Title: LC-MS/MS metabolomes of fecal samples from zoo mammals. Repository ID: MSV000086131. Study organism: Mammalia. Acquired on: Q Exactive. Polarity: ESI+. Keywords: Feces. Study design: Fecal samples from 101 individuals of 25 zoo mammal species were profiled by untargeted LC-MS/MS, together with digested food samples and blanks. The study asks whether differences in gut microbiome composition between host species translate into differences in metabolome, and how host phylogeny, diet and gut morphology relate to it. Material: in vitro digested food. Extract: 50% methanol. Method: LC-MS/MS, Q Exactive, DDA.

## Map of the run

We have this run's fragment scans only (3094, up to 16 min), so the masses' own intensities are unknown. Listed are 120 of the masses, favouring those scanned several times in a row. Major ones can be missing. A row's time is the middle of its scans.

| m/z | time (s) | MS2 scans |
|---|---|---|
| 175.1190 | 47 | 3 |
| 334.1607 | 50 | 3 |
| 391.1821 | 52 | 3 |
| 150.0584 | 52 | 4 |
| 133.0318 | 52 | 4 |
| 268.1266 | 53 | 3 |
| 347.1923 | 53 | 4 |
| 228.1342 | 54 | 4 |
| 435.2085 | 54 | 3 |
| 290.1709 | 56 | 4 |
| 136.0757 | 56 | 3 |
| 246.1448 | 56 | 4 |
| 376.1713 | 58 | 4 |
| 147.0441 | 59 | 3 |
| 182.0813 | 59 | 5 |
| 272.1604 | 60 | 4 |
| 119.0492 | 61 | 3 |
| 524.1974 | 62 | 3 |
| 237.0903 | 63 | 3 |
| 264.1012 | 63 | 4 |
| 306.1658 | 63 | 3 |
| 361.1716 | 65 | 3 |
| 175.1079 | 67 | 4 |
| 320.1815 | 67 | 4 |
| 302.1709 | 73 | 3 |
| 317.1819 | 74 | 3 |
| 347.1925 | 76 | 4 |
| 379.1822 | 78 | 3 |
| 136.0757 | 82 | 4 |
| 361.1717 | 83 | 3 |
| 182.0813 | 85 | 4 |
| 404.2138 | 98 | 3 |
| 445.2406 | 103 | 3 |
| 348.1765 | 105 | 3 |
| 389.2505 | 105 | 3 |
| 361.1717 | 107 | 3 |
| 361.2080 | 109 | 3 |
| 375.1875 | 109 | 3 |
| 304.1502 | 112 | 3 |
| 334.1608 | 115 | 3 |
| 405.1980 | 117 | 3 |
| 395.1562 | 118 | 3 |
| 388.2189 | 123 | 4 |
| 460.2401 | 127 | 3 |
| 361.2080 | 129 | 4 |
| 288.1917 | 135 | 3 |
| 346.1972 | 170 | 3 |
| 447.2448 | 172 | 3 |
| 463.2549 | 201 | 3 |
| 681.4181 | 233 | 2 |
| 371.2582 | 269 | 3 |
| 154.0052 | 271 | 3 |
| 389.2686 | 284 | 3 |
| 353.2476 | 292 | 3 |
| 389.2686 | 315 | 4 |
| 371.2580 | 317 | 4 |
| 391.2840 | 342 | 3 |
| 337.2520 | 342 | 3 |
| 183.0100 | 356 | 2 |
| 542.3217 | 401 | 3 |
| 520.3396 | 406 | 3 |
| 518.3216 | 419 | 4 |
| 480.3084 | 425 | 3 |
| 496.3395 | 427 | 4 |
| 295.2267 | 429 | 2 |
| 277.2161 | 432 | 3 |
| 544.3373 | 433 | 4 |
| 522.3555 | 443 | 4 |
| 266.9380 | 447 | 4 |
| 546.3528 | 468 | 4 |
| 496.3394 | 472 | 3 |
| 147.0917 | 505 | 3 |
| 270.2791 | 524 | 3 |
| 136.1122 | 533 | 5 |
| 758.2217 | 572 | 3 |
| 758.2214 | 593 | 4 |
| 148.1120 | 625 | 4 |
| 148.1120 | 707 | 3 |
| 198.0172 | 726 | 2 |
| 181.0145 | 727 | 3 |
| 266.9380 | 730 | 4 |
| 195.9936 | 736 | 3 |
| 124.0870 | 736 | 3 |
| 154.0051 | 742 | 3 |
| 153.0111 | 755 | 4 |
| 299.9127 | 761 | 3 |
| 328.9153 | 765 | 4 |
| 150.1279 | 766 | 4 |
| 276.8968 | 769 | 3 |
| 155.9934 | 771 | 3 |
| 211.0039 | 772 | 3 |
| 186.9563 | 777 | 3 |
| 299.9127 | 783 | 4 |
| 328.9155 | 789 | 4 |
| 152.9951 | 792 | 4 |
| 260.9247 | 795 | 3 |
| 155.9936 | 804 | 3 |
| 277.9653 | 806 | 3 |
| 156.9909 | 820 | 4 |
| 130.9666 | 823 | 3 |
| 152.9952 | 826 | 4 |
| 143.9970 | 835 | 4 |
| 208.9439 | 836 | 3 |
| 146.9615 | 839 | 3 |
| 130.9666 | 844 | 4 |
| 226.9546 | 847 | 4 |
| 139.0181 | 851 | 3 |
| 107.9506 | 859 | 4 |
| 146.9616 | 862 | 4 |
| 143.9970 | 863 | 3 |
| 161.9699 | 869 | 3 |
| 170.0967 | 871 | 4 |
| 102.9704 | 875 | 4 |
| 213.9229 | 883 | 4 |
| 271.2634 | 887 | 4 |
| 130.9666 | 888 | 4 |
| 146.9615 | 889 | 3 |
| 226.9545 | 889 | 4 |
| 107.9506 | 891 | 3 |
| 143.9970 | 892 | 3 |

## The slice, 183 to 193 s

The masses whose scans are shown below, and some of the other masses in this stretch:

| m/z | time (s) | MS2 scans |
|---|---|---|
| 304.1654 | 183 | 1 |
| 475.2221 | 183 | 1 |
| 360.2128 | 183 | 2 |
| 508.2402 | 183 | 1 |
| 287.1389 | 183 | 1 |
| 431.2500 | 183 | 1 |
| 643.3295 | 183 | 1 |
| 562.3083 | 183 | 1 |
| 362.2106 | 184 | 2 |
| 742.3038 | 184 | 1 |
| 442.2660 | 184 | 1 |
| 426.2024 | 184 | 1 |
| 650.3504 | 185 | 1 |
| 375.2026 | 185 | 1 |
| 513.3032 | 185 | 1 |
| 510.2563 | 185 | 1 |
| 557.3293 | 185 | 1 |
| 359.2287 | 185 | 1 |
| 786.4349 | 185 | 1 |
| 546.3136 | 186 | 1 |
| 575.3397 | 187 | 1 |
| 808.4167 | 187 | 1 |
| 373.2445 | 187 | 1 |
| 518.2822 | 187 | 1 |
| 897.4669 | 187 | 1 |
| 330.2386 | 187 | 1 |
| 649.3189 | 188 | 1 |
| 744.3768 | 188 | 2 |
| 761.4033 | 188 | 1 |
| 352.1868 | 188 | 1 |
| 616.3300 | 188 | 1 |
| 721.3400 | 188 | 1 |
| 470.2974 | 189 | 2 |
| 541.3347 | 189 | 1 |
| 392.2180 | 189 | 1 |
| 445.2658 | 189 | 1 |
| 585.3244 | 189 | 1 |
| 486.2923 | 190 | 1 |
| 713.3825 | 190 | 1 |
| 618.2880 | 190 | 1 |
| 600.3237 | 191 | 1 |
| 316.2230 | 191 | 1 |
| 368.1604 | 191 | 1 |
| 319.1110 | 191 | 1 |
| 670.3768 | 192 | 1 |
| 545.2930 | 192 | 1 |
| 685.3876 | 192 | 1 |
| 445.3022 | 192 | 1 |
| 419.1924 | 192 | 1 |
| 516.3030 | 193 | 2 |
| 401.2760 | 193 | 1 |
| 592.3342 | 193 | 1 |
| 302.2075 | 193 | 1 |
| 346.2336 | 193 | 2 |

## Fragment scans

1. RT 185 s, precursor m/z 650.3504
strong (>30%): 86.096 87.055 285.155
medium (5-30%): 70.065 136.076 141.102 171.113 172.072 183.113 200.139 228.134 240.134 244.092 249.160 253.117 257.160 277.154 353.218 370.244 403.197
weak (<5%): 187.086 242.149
Tentative composition C30H48N7O9+.
Assigned peaks: 353.218 = C17H29N4O4+ | 285.155 = C12H21N4O4+ | 277.154 = C15H21N2O3+ | 257.160 = C11H21N4O3+ | 253.117 = C12H17N2O4+ | 249.160 = C14H21N2O2+ | 244.092 = C9H14N3O5+ | 242.149 = C11H20N3O3+ | 240.134 = C11H18N3O3+ | 228.134 = C10H18N3O3+ | 200.139 = C9H18N3O2+ | 187.086 = C11H11N2O+ | 183.113 = C9H15N2O2+ | 172.072 = C6H10N3O3+ | 171.113 = C8H15N2O2+ | 141.102 = C7H13N2O+ | 136.076 = C8H10NO+ | 87.055 = C3H7N2O+ | 86.096 = C5H12N+ | 70.065 = C4H8N+

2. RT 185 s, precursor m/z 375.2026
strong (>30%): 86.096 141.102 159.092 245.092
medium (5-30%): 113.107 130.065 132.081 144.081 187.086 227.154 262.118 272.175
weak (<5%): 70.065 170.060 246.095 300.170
[M+H]+ of C19H26N4O4; a weak lead is CCC(C)C(N)C(=O)NC(Cc1c[nH]c2ccccc12)C(=O)NCC(=O)O or something close to it. Class: Polypeptides.
Assigned peaks: 272.175 = C16H22N3O+ | 262.118 = C13H16N3O3+ | 245.092 = C13H13N2O3+ | 227.154 = C15H19N2+ | 187.086 = C11H11N2O+ | 159.092 = C10H11N2+ | 144.081 = C10H10N+ | 141.102 = C7H13N2O+ | 132.081 = C9H10N+ | 130.065 = C9H8N+ | 113.107 = C6H13N2+ | 86.096 = C5H12N+

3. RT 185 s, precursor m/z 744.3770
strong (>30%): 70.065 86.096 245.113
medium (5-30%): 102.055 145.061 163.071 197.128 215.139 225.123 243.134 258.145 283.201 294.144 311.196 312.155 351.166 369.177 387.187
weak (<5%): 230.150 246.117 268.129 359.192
Tentative composition C32H54N7O13+. Another ion of the same compound would help confirm this.
Assigned peaks: 369.177 = C16H25N4O6+ | 359.192 = C15H27N4O6+ | 351.166 = C16H23N4O5+ | 312.155 = C14H22N3O5+ | 311.196 = C16H27N2O4+ | 294.144 = C14H20N3O4+ | 283.201 = C15H27N2O3+ | 268.129 = C12H18N3O4+ | 258.145 = C11H20N3O4+ | 245.113 = C10H17N2O5+ | 243.134 = C11H19N2O4+ | 230.150 = C10H20N3O3+ | 225.123 = C11H17N2O3+ | 215.139 = C10H19N2O3+ | 197.128 = C10H17N2O2+ | 163.071 = C5H11N2O4+ | 145.061 = C5H9N2O3+ | 102.055 = C4H8NO2+ | 86.096 = C5H12N+ | 70.065 = C4H8N+

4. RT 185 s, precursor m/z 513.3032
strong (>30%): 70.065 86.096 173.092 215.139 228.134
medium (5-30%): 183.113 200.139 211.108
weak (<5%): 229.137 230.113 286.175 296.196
Likely formula C23H40N6O7 ([M+H]+, ion C23H41N6O7+).
Assigned peaks: 286.175 = C13H24N3O4+ | 228.134 = C10H18N3O3+ | 215.139 = C10H19N2O3+ | 211.108 = C10H15N2O3+ | 200.139 = C9H18N3O2+ | 183.113 = C9H15N2O2+ | 173.092 = C7H13N2O3+ | 86.096 = C5H12N+ | 70.065 = C4H8N+

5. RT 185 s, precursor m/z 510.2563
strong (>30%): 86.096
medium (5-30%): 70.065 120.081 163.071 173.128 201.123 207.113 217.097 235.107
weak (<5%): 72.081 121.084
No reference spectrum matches. Tentative formulas, best first: C23H36N5O8+, score 0.11. By mass alone: 173.128 C8H17N2O2+, 120.081 C8H10N+, 86.096 C5H12N+, 70.065 C4H8N+. Commonly read as 120.081 (phenylalanine immonium), 86.096 (leucine or isoleucine immonium), 70.065 (proline immonium), though other structures fit.

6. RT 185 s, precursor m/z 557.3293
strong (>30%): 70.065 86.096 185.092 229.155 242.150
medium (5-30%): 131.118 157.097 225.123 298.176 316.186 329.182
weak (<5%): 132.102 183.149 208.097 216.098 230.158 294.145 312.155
Likely formula C25H44N6O8 ([M+H]+, ion C25H45N6O8+). Class: Polypeptides.
Assigned peaks: 329.182 = C14H25N4O5+ | 316.186 = C14H26N3O5+ | 298.176 = C14H24N3O4+ | 294.145 = C14H20N3O4+ | 242.150 = C11H20N3O3+ | 229.155 = C11H21N2O3+ | 225.123 = C11H17N2O3+ | 216.098 = C8H14N3O4+ | 185.092 = C8H13N2O3+ | 157.097 = C7H13N2O2+ | 132.102 = C6H14NO2+ | 131.118 = C6H15N2O+ | 86.096 = C5H12N+ | 70.065 = C4H8N+

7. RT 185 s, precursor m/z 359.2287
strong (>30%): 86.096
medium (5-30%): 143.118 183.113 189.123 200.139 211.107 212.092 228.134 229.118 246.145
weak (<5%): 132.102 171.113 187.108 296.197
[M+H]+ of C16H30N4O5; a weak lead is Leu-Asn-Ile, CCC(C)C(NC(=O)C(CC(N)=O)NC(=O)C(N)CC(C)C)C(=O)O or something close to it.
Ranked candidates for C16H30N4O5 [M+H]+: Leu-Asn-Ile, CCC(C)C(NC(=O)C(CC(N)=O)NC(=O)C(N)CC(C)C)C(=O)O 17% | Ile-Asn-Ile, CCC(C)C(N)C(=O)NC(CC(N)=O)C(=O)NC(C(=O)O)C(C)CC 12% | Ile-Asn-Leu, CCC(C)C(N)C(=O)NC(CC(N)=O)C(=O)NC(CC(C)C)C(=O)O 7% | Leu-Asn-Leu, CC(C)CC(N)C(=O)NC(CC(N)=O)C(=O)NC(CC(C)C)C(=O)O 6% | none of these 58%
Assigned peaks: 296.197 = C15H26N3O3+ | 246.145 = C10H20N3O4+ | 229.118 = C10H17N2O4+ | 228.134 = C10H18N3O3+ | 212.092 = C10H14NO4+ | 211.107 = C10H15N2O3+ | 200.139 = C9H18N3O2+ | 189.123 = C8H17N2O3+ | 187.108 = C8H15N2O3+ | 183.113 = C9H15N2O2+ | 143.118 = C7H15N2O+ | 86.096 = C5H12N+

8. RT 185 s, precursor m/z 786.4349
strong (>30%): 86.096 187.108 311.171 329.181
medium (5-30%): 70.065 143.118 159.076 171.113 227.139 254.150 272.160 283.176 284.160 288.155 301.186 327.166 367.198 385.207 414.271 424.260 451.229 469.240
Tentative composition C34H60N9O12+.
Assigned peaks: 424.260 = C25H34N3O3+ | 367.198 = C17H27N4O5+ | 327.166 = C14H23N4O5+ | 311.171 = C14H23N4O4+ | 301.186 = C13H25N4O4+ | 288.155 = C12H22N3O5+ | 284.160 = C13H22N3O4+ | 272.160 = C12H22N3O4+ | 254.150 = C12H20N3O3+ | 227.139 = C11H19N2O3+ | 187.108 = C8H15N2O3+ | 171.113 = C8H15N2O2+ | 159.076 = C6H11N2O3+ | 143.118 = C7H15N2O+ | 86.096 = C5H12N+ | 70.065 = C4H8N+

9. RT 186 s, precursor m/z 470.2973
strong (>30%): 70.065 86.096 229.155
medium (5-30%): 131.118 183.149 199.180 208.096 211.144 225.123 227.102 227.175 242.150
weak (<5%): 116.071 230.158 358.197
[M+H]+ of C22H39N5O6; a weak lead is CCC(C)C(NC(=O)C1CCCN1C(=O)C(CCC(N)=O)NC(=O)C(N)CC(C)C)C(=O)O or something close to it.
Assigned peaks: 242.150 = C11H20N3O3+ | 229.155 = C11H21N2O3+ | 227.175 = C12H23N2O2+ | 227.102 = C10H15N2O4+ | 225.123 = C11H17N2O3+ | 211.144 = C11H19N2O2+ | 208.096 = C11H14NO3+ | 199.180 = C11H23N2O+ | 183.149 = C10H19N2O+ | 131.118 = C6H15N2O+ | 86.096 = C5H12N+ | 70.065 = C4H8N+

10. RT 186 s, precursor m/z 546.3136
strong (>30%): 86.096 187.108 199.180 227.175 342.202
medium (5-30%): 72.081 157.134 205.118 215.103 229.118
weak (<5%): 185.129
Tentative composition C24H44N5O9+.
Ranked candidates for C24H43N5O9 [M+H]+: CCC(C)C(N)C(=O)NC(CC(C)C)C(=O)NC(CC(=O)O)C(=O)NC(C(=O)NC(CO)C(=O)O)C(C)C (in silico) 11% | CC(C)CC(NC(=O)C(CC(C)C)NC(=O)C(NC(=O)C(N)CC(=O)O)C(C)C)C(=O)NC(CO)C(=O)O 5% | CCC(C)C(NC(=O)C(CC(C)C)NC(=O)C(CC(=O)O)NC(=O)C(NC(=O)C(N)CO)C(C)C)C(=O)O 4% | CC(C)CC(N)C(=O)NC(CC(C)C)C(=O)NC(CC(=O)O)C(=O)NC(CO)C(=O)NC(C(=O)O)C(C)C (in silico) 3% | none of these 77%
Assigned peaks: 342.202 = C16H28N3O5+ | 229.118 = C10H17N2O4+ | 227.175 = C12H23N2O2+ | 215.103 = C9H15N2O4+ | 205.118 = C8H17N2O4+ | 199.180 = C11H23N2O+ | 187.108 = C8H15N2O3+ | 185.129 = C9H17N2O2+ | 157.134 = C8H17N2O+ | 86.096 = C5H12N+ | 72.081 = C4H10N+

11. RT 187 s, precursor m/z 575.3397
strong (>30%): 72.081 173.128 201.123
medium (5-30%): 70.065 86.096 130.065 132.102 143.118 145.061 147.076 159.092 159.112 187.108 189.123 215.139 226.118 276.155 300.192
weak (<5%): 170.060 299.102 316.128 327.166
Likely formula C25H46N6O9 ([M+H]+, ion C25H47N6O9+).
Ranked candidates for C25H46N6O9 [M+H]+: CCC(C)C(NC(=O)C(CO)NC(=O)CNC(=O)C(NC(=O)C(CO)NC(=O)C(N)C(C)C)C(C)CC)C(=O)O (in silico) 11% | none of these 89%
Assigned peaks: 327.166 = C14H23N4O5+ | 316.128 = C16H18N3O4+ | 300.192 = C14H26N3O4+ | 276.155 = C11H22N3O5+ | 226.118 = C10H16N3O3+ | 215.139 = C10H19N2O3+ | 201.123 = C9H17N2O3+ | 189.123 = C8H17N2O3+ | 187.108 = C8H15N2O3+ | 173.128 = C8H17N2O2+ | 159.112 = C7H15N2O2+ | 159.092 = C10H11N2+ | 147.076 = C5H11N2O3+ | 145.061 = C5H9N2O3+ | 143.118 = C7H15N2O+ | 132.102 = C6H14NO2+ | 130.065 = C9H8N+ | 86.096 = C5H12N+ | 72.081 = C4H10N+ | 70.065 = C4H8N+

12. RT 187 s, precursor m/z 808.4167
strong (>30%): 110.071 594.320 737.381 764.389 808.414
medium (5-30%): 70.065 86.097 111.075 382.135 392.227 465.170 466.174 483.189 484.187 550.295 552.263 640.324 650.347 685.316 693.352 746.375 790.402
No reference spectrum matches. No formula scored well. By mass alone: 110.071 C5H8N3+, 86.097 C5H12N+, 70.065 C4H8N+. Commonly read as 110.071 (histidine immonium), 70.065 (proline immonium), though other structures fit.

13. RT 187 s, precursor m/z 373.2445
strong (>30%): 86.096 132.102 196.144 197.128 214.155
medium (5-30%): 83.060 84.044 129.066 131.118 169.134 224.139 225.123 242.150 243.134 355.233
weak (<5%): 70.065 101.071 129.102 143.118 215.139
[M+H]+ of C17H32N4O5; a weak lead is Gln-Leu-Ile, CCC(C)C(NC(=O)C(CC(C)C)NC(=O)C(N)CCC(N)=O)C(=O)O or something close to it. Class: Carboxylic acids and derivatives.
Assigned peaks: 355.233 = C17H31N4O4+ | 243.134 = C11H19N2O4+ | 242.150 = C11H20N3O3+ | 225.123 = C11H17N2O3+ | 224.139 = C11H18N3O2+ | 214.155 = C10H20N3O2+ | 197.128 = C10H17N2O2+ | 196.144 = C10H18N3O+ | 169.134 = C9H17N2O+ | 132.102 = C6H14NO2+ | 131.118 = C6H15N2O+ | 129.066 = C5H9N2O2+ | 101.071 = C4H9N2O+ | 86.096 = C5H12N+ | 84.044 = C4H6NO+ | 83.060 = C4H7N2+

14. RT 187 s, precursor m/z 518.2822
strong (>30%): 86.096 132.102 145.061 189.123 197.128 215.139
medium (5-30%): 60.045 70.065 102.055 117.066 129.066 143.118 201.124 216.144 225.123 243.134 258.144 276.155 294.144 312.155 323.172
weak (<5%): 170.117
Likely formula C22H39N5O9 ([M+H]+, ion C22H40N5O9+).
Ranked candidates for C22H39N5O9 [M+H]+: CCC(C)C(NC(=O)C(N)CCC(=O)O)C(=O)NCC(=O)NC(CO)C(=O)NC(CC(C)C)C(=O)O (in silico) 9% | CCC(C)C(N)C(=O)NCC(=O)NC(CCC(=O)O)C(=O)NC(CC(C)C)C(=O)NC(CO)C(=O)O 5% | none of these 86%
Assigned peaks: 323.172 = C15H23N4O4+ | 312.155 = C14H22N3O5+ | 294.144 = C14H20N3O4+ | 276.155 = C11H22N3O5+ | 258.144 = C11H20N3O4+ | 243.134 = C11H19N2O4+ | 225.123 = C11H17N2O3+ | 215.139 = C10H19N2O3+ | 201.124 = C9H17N2O3+ | 197.128 = C10H17N2O2+ | 189.123 = C8H17N2O3+ | 170.117 = C9H16NO2+ | 145.061 = C5H9N2O3+ | 143.118 = C7H15N2O+ | 132.102 = C6H14NO2+ | 129.066 = C5H9N2O2+ | 117.066 = C4H9N2O2+ | 102.055 = C4H8NO2+ | 86.096 = C5H12N+ | 70.065 = C4H8N+ | 60.045 = C2H6NO+

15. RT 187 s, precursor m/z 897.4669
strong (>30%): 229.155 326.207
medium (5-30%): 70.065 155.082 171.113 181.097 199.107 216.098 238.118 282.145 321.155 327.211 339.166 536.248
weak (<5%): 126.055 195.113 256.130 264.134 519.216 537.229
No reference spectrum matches. No formula scored well. By mass alone: 171.113 C8H15N2O2+, 155.082 C7H11N2O2+, 70.065 C4H8N+. Commonly read as 70.065 (proline immonium), though other structures fit.

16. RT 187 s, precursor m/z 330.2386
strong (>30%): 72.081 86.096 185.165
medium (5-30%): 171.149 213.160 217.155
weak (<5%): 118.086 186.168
Likely formula C16H31N3O4 ([M+H]+, ion C16H32N3O4+).
Ranked candidates for C16H31N3O4 [M+H]+: Leu-Val-Val, CC(C)CC(N)C(=O)NC(C(=O)NC(C(=O)O)C(C)C)C(C)C 11% | Ile-Val-Val, CCC(C)C(N)C(=O)NC(C(=O)NC(C(=O)O)C(C)C)C(C)C 5% | Val-Ile-Val, CCC(C)C(NC(=O)C(N)C(C)C)C(=O)NC(C(=O)O)C(C)C 5% | Val-Leu-Val, CC(C)CC(NC(=O)C(N)C(C)C)C(=O)NC(C(=O)O)C(C)C 3% | none of these 76%
Assigned peaks: 217.155 = C10H21N2O3+ | 213.160 = C11H21N2O2+ | 185.165 = C10H21N2O+ | 171.149 = C9H19N2O+ | 86.096 = C5H12N+ | 72.081 = C4H10N+

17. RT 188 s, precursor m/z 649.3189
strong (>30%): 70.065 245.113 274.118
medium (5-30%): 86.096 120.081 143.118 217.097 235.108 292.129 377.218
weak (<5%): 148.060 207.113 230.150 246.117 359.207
Likely formula C30H44N6O10 ([M+H]+, ion C30H45N6O10+). A better scan would help confirm this.
Assigned peaks: 292.129 = C14H18N3O4+ | 274.118 = C14H16N3O3+ | 245.113 = C10H17N2O5+ | 235.108 = C12H15N2O3+ | 230.150 = C10H20N3O3+ | 217.097 = C12H13N2O2+ | 143.118 = C7H15N2O+ | 120.081 = C8H10N+ | 86.096 = C5H12N+ | 70.065 = C4H8N+

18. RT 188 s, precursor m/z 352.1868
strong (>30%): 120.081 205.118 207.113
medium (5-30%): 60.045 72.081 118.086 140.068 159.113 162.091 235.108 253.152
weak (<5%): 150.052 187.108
[M+H]+ of C17H25N3O5; probably Phe-Ser-Val, CC(C)C(NC(=O)C(CO)NC(=O)C(N)Cc1ccccc1)C(=O)O or a near isomer. Class: Carboxylic acids and derivatives.
Assigned peaks: 235.108 = C12H15N2O3+ | 207.113 = C11H15N2O2+ | 205.118 = C8H17N2O4+ | 187.108 = C8H15N2O3+ | 162.091 = C10H12NO+ | 159.113 = C7H15N2O2+ | 120.081 = C8H10N+ | 118.086 = C5H12NO2+ | 72.081 = C4H10N+ | 60.045 = C2H6NO+

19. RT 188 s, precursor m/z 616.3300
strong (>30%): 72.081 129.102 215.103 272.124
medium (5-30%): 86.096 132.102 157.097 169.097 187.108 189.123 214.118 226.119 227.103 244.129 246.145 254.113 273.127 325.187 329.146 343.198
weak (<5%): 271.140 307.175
Tentative composition C26H46N7O10+. Another ion of the same compound would help confirm this.
Assigned peaks: 343.198 = C15H27N4O5+ | 329.146 = C13H21N4O6+ | 325.187 = C15H25N4O4+ | 307.175 = C14H27O7+ | 272.124 = C11H18N3O5+ | 271.140 = C11H19N4O4+ | 254.113 = C11H16N3O4+ | 246.145 = C10H20N3O4+ | 244.129 = C10H18N3O4+ | 227.103 = C10H15N2O4+ | 226.119 = C10H16N3O3+ | 215.103 = C9H15N2O4+ | 214.118 = C9H16N3O3+ | 189.123 = C8H17N2O3+ | 187.108 = C8H15N2O3+ | 169.097 = C8H13N2O2+ | 157.097 = C7H13N2O2+ | 132.102 = C6H14NO2+ | 129.102 = C6H13N2O+ | 86.096 = C5H12N+ | 72.081 = C4H10N+

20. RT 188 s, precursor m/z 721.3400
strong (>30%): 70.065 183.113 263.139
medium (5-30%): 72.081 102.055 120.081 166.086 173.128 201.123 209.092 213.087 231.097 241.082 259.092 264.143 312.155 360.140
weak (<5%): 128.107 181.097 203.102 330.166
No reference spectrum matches. Tentative formulas, best first: C33H49N6O12+, score 0.16. By mass alone: 173.128 C8H17N2O2+, 166.086 C9H12NO2+, 120.081 C8H10N+, 102.055 C4H8NO2+, 72.081 C4H10N+, 70.065 C4H8N+. Commonly read as 70.065 (proline immonium), though other structures fit.

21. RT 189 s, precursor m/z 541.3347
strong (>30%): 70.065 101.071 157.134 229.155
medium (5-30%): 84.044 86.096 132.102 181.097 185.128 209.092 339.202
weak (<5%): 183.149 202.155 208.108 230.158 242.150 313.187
Likely formula C25H44N6O7 ([M+H]+, ion C25H45N6O7+).
Assigned peaks: 339.202 = C16H27N4O4+ | 229.155 = C11H21N2O3+ | 209.092 = C10H13N2O3+ | 185.128 = C9H17N2O2+ | 181.097 = C9H13N2O2+ | 157.134 = C8H17N2O+ | 132.102 = C6H14NO2+ | 101.071 = C4H9N2O+ | 86.096 = C5H12N+ | 84.044 = C4H6NO+ | 70.065 = C4H8N+

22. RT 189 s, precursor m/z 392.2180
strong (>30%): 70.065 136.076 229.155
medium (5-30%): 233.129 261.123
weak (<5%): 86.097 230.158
[M+H]+ of C20H29N3O5; a weak lead is Tyr-Pro-Ile, CCC(C)C(NC(=O)C1CCCN1C(=O)C(N)Cc1ccc(O)cc1)C(=O)O or something close to it.
Ranked candidates for C20H29N3O5 [M+H]+: Tyr-Pro-Ile, CCC(C)C(NC(=O)C1CCCN1C(=O)C(N)Cc1ccc(O)cc1)C(=O)O 19% | Tyr-Pro-Leu, CC(C)CC(NC(=O)C1CCCN1C(=O)C(N)Cc1ccc(O)cc1)C(=O)O 18% | none of these 63%
Assigned peaks: 261.123 = C14H17N2O3+ | 233.129 = C13H17N2O2+ | 229.155 = C11H21N2O3+ | 136.076 = C8H10NO+ | 70.065 = C4H8N+

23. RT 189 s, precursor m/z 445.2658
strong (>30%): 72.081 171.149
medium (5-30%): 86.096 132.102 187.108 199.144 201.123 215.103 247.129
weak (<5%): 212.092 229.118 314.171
Likely formula C20H36N4O7 ([M+H]+, ion C20H37N4O7+).
Ranked candidates for C20H36N4O7 [M+H]+: CC(C)CC(NC(=O)C(CC(=O)O)NC(=O)C(NC(=O)C(N)C(C)C)C(C)C)C(=O)O (in silico) 16% | CCC(C)C(NC(=O)C(CC(=O)O)NC(=O)C(NC(=O)C(N)C(C)C)C(C)C)C(=O)O (in silico) 5% | none of these 79%
Assigned peaks: 247.129 = C10H19N2O5+ | 229.118 = C10H17N2O4+ | 215.103 = C9H15N2O4+ | 212.092 = C10H14NO4+ | 201.123 = C9H17N2O3+ | 199.144 = C10H19N2O2+ | 187.108 = C8H15N2O3+ | 171.149 = C9H19N2O+ | 132.102 = C6H14NO2+ | 86.096 = C5H12N+ | 72.081 = C4H10N+

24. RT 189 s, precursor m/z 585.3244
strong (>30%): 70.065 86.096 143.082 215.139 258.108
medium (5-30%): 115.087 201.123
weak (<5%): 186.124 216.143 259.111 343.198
Likely formula C26H44N6O9 ([M+H]+, ion C26H45N6O9+). A better scan would help confirm this.
Assigned peaks: 343.198 = C15H27N4O5+ | 258.108 = C10H16N3O5+ | 215.139 = C10H19N2O3+ | 201.123 = C9H17N2O3+ | 186.124 = C8H16N3O2+ | 143.082 = C6H11N2O2+ | 115.087 = C5H11N2O+ | 86.096 = C5H12N+ | 70.065 = C4H8N+

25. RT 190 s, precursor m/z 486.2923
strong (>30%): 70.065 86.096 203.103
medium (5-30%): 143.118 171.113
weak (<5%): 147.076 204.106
Tentative composition C22H40N5O7+. Another ion of the same compound would help confirm this.
Assigned peaks: 203.103 = C8H15N2O4+ | 171.113 = C8H15N2O2+ | 143.118 = C7H15N2O+ | 86.096 = C5H12N+ | 70.065 = C4H8N+

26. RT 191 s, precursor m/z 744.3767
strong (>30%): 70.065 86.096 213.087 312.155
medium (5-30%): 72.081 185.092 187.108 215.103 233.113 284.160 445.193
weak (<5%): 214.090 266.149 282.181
Ion formula C32H54N7O13+; adduct and structure open. Another ion of the same compound would help confirm this.
Assigned peaks: 312.155 = C14H22N3O5+ | 284.160 = C13H22N3O4+ | 233.113 = C9H17N2O5+ | 215.103 = C9H15N2O4+ | 213.087 = C9H13N2O4+ | 187.108 = C8H15N2O3+ | 185.092 = C8H13N2O3+ | 86.096 = C5H12N+ | 72.081 = C4H10N+ | 70.065 = C4H8N+

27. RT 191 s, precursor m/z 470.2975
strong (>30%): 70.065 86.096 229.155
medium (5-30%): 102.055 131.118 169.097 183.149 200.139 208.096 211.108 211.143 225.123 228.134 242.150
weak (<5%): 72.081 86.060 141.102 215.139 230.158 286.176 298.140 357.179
[M+H]+ of C22H39N5O6; a weak lead is CCC(C)C(NC(=O)C1CCCN1C(=O)C(CCC(N)=O)NC(=O)C(N)CC(C)C)C(=O)O or something close to it.
Assigned peaks: 242.150 = C11H20N3O3+ | 229.155 = C11H21N2O3+ | 228.134 = C10H18N3O3+ | 225.123 = C11H17N2O3+ | 211.108 = C10H15N2O3+ | 208.096 = C11H14NO3+ | 200.139 = C9H18N3O2+ | 183.149 = C10H19N2O+ | 169.097 = C8H13N2O2+ | 131.118 = C6H15N2O+ | 102.055 = C4H8NO2+ | 86.096 = C5H12N+ | 86.060 = C4H8NO+ | 72.081 = C4H10N+ | 70.065 = C4H8N+

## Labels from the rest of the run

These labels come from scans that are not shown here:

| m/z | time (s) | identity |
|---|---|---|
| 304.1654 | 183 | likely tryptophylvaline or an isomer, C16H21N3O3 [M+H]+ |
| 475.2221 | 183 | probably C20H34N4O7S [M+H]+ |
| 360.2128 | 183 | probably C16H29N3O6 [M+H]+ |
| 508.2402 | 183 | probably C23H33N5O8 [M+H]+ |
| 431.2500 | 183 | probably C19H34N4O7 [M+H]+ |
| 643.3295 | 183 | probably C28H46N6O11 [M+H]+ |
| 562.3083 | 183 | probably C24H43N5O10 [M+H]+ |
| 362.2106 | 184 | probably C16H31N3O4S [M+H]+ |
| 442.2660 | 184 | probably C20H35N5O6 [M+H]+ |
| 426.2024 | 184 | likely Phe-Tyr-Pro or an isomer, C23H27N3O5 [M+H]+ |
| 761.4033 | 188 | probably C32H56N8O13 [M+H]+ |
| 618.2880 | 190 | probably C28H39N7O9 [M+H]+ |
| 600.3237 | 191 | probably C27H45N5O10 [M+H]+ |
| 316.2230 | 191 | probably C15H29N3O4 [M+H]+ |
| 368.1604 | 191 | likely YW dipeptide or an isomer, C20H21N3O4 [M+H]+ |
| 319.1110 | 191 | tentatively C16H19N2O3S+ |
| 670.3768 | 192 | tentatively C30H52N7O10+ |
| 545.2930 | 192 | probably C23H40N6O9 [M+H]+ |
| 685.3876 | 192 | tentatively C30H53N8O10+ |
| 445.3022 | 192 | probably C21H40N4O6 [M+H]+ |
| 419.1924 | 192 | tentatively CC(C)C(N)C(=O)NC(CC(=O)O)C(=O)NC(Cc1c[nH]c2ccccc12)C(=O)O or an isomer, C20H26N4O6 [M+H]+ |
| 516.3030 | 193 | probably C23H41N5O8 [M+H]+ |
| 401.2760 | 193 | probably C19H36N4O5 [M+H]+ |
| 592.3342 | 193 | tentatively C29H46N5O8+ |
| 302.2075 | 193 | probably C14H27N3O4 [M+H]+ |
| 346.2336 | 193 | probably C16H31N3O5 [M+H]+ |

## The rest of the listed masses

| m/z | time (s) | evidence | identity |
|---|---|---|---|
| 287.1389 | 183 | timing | probably [M+H-NH3]+ of the molecule that gives 304.1654 (likely tryptophylvaline or an isomer) |
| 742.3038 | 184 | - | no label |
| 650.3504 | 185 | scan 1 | tentatively C30H48N7O9+ |
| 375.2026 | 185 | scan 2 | tentatively CCC(C)C(N)C(=O)NC(Cc1c[nH]c2ccccc12)C(=O)NCC(=O)O or an isomer, C19H26N4O4 [M+H]+ |
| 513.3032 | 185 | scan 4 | probably C23H40N6O7 [M+H]+ |
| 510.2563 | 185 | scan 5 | no label |
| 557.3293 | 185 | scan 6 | probably C25H44N6O8 [M+H]+ |
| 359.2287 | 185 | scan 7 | tentatively Leu-Asn-Ile or an isomer, C16H30N4O5 [M+H]+ |
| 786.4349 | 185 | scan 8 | tentatively C34H60N9O12+ |
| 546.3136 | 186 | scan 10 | tentatively C24H44N5O9+ |
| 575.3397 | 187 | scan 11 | probably C25H46N6O9 [M+H]+ |
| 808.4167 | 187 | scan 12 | no label |
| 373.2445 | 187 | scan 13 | tentatively Gln-Leu-Ile or an isomer, C17H32N4O5 [M+H]+ |
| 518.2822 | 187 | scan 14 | probably C22H39N5O9 [M+H]+ |
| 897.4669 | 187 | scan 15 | no label |
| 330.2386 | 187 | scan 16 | probably C16H31N3O4 [M+H]+ |
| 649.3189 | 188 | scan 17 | probably C30H44N6O10 [M+H]+ |
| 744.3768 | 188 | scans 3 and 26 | tentatively C32H54N7O13+ |
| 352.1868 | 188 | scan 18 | likely Phe-Ser-Val or an isomer, C17H25N3O5 [M+H]+ |
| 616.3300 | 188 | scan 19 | tentatively C26H46N7O10+ |
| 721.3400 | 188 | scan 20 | no label |
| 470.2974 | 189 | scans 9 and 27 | tentatively CCC(C)C(NC(=O)C1CCCN1C(=O)C(CCC(N)=O)NC(=O)C(N)CC(C)C)C(=O)O or an isomer, C22H39N5O6 [M+H]+ |
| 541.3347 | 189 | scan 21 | probably C25H44N6O7 [M+H]+ |
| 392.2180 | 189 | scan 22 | tentatively Tyr-Pro-Ile or an isomer, C20H29N3O5 [M+H]+ |
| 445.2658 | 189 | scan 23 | probably C20H36N4O7 [M+H]+ |
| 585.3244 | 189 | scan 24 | probably C26H44N6O9 [M+H]+ |
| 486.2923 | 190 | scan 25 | tentatively C22H40N5O7+ |
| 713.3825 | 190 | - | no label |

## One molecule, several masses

- At 183 s, 2 masses probably come from one molecule, likely tryptophylvaline or an isomer (C16H21N3O3): 304.1654 [M+H]+ and 287.1389 [M+H-NH3]+.